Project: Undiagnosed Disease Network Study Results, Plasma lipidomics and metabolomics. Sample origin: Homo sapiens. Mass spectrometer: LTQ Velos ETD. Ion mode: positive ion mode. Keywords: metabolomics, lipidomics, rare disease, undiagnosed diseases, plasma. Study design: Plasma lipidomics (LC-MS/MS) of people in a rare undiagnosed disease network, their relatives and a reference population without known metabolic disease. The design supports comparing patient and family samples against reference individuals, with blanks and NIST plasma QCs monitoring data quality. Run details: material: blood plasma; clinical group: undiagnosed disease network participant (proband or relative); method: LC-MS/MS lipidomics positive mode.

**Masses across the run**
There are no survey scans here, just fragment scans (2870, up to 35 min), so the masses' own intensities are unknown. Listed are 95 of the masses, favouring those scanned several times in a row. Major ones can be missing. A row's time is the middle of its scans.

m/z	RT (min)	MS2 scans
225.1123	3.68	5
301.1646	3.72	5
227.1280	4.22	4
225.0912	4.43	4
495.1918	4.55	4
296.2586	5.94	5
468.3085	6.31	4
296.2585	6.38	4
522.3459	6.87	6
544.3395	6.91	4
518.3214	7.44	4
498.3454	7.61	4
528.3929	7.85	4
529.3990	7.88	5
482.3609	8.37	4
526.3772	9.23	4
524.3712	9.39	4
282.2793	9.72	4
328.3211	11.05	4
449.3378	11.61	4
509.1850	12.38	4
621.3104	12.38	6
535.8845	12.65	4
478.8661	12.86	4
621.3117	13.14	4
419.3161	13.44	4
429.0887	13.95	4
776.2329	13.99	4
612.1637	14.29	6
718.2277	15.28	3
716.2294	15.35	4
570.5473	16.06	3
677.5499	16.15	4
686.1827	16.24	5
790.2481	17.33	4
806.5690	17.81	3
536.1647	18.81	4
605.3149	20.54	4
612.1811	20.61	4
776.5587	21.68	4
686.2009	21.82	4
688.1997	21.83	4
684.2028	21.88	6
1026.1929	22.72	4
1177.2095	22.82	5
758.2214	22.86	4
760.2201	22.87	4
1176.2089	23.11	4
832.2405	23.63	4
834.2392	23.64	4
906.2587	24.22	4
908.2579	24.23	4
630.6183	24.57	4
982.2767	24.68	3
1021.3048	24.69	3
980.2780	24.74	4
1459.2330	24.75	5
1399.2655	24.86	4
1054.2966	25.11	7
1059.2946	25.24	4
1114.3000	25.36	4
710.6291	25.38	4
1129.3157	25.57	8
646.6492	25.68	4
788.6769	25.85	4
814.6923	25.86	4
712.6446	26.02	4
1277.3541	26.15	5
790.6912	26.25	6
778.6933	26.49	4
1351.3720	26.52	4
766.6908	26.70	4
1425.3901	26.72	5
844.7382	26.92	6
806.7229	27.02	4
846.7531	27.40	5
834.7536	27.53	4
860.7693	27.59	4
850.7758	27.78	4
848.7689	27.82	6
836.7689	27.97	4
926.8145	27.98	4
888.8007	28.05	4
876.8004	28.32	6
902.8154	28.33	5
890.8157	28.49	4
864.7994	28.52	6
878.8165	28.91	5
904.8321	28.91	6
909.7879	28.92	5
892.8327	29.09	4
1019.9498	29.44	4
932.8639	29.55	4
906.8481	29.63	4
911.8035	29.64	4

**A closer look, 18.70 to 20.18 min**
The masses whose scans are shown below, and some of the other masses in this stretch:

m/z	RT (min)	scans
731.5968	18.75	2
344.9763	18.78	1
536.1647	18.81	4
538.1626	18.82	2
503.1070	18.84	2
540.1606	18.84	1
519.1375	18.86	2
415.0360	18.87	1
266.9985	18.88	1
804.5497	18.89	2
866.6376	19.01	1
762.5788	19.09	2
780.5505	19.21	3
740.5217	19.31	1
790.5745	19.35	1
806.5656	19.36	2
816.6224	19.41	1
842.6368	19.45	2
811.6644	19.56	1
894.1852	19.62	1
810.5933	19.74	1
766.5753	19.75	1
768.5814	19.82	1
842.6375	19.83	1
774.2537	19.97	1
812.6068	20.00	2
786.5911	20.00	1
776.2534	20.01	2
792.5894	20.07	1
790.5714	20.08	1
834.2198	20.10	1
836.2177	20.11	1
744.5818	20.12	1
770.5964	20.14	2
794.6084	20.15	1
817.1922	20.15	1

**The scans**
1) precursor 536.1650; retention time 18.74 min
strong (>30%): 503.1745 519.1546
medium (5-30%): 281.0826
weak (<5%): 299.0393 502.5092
Reads as siloxane background ion. This scan alone may not settle the call.

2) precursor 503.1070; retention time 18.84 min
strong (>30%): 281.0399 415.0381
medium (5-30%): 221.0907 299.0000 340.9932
Reads as siloxane background ion. This scan alone may not settle the call.

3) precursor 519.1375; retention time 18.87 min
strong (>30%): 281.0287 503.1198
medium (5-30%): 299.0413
Reads as siloxane background ion. This scan alone may not settle the call.

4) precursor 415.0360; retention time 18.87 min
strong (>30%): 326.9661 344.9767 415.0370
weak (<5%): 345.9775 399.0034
Reads as inorganic or metal-containing ion.

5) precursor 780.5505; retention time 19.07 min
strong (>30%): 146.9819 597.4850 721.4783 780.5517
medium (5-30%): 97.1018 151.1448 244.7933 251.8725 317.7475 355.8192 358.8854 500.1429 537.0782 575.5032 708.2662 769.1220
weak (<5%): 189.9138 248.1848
Likely formula C42H80NO8P ([M+Na]+, ion C42H80NNaO8P+).
Fragment ions:
780.5517 precursor
721.4783 C39H71NaO8P+ loss of C3H9N
248.1848 C12H26NO4+
146.9819 C2H5NaO4P+
97.1018 C7H13+

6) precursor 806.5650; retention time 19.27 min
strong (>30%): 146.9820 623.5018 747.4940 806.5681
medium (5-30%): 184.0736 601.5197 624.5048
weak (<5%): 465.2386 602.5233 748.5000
Ion formula probably C44H82NNaO8P+. Class: Glycerophospholipids.
Fragment ions:
806.5681 precursor
747.4940 C41H73NaO8P+ loss of C3H9N
601.5197 C39H69O4+
146.9820 C2H5NaO4P+

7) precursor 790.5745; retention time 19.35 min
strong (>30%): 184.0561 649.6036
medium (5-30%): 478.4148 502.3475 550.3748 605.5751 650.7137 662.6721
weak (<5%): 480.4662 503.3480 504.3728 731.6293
Ion formula probably C46H81NO7P+. This scan alone may not settle the call.

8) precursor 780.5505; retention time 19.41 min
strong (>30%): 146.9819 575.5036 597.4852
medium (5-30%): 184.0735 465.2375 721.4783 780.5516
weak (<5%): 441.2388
Likely formula C42H80NO8P ([M+Na]+, ion C42H80NNaO8P+). Class: Glycerophospholipids.
Fragment ions:
780.5516 precursor
721.4783 C39H71NaO8P+ loss of C3H9N
465.2375 C23H39NaO6P+
146.9819 C2H5NaO4P+

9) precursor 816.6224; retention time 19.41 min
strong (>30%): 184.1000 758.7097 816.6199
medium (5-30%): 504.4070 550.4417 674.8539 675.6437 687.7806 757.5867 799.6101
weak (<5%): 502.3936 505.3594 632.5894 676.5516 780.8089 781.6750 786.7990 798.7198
Ion formula probably C44H87N3O8P+. Another ion of the same compound would help confirm this.

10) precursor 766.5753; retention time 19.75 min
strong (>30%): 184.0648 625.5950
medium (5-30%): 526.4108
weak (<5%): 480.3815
Ion formula probably C44H81NO7P+. Class: Glycerophospholipids. This scan alone may not settle the call.

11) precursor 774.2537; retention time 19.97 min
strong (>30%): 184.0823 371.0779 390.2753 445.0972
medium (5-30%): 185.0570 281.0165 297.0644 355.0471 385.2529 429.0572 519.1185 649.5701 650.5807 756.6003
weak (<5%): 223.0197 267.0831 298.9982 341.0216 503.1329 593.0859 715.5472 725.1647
Reads as siloxane background ion. This scan alone may not settle the call.

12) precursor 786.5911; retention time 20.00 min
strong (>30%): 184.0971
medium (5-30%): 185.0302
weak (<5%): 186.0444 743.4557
A weak lead: PC 36:3, C44H82NO8P, [M+H]+. What was isolated is the M+2 isotope of that ion.

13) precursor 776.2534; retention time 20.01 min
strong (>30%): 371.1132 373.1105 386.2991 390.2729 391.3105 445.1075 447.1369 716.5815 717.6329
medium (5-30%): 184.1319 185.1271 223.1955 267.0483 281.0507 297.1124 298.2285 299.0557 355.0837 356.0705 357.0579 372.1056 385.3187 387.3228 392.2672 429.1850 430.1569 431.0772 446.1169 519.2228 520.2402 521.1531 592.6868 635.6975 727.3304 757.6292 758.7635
Reads as siloxane background ion. This scan alone may not settle the call.

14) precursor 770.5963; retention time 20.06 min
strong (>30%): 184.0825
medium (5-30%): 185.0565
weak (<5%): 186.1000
Ion formula probably C44H83NO7P+. What was isolated is the M+2 isotope of that ion.

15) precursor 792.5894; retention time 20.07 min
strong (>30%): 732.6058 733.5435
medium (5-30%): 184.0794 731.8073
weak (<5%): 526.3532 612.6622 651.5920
Probably PC 38:4, C46H84NO8P, as [M+H-H2O]+. This scan alone may not settle the call.
Fragment ions:
733.5435 C43H76NO6P+•

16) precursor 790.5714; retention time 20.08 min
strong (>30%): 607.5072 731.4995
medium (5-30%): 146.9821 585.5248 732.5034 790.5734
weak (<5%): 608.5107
Likely formula C44H82NO7P ([M+Na]+, ion C44H82NNaO7P+). Class: Glycerophospholipids.
Fragment ions:
790.5734 precursor
731.4995 C41H73NaO7P+ loss of C3H9N
585.5248 C39H69O3+
146.9821 C2H5NaO4P+

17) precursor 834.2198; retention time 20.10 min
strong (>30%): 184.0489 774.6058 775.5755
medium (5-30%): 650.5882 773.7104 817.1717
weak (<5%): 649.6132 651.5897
Reads as siloxane background ion. This scan alone may not settle the call.

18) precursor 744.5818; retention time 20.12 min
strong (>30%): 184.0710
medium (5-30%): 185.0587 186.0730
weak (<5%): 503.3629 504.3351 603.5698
Ion formula probably C42H81NO7P+. What was isolated is the M+2 isotope of that ion.

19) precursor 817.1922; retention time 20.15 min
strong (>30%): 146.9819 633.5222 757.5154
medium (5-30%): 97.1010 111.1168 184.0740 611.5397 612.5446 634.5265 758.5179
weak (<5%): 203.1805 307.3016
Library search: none. No formula scored well. Fragments with one fitting formula: 111.1168 C8H15+, 97.1010 C7H13+.

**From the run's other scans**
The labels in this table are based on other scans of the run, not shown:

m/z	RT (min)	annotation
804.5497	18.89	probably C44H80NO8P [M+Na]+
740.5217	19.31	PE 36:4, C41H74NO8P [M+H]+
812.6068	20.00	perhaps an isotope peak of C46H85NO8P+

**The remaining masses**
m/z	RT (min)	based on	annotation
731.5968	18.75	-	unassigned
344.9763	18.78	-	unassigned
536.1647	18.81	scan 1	probably a siloxane background ion
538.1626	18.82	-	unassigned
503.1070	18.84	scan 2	probably a siloxane background ion
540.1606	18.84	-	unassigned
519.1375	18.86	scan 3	probably a siloxane background ion
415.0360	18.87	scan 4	probably an inorganic or metal-containing ion
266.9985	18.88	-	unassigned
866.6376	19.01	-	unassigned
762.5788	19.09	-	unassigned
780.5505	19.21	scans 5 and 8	probably C42H80NO8P [M+Na]+
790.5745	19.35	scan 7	tentatively C46H81NO7P+
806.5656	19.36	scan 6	tentatively C44H82NNaO8P+
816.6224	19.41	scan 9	tentatively C44H87N3O8P+
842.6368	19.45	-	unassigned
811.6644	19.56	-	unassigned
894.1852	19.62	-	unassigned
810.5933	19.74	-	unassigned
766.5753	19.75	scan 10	tentatively C44H81NO7P+
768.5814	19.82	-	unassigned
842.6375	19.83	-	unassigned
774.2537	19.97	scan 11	probably a siloxane background ion
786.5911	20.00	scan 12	perhaps an isotope peak of C44H83NO8P+
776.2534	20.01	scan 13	probably a siloxane background ion
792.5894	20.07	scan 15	likely PC 38:4, C46H84NO8P [M+H-H2O]+
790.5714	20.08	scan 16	probably C44H82NO7P [M+Na]+
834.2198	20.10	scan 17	probably a siloxane background ion
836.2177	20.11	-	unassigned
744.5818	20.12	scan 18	perhaps an isotope peak of C42H81NO7P+
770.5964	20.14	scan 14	perhaps an isotope peak of C44H83NO7P+
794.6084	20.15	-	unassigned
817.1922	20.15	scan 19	unassigned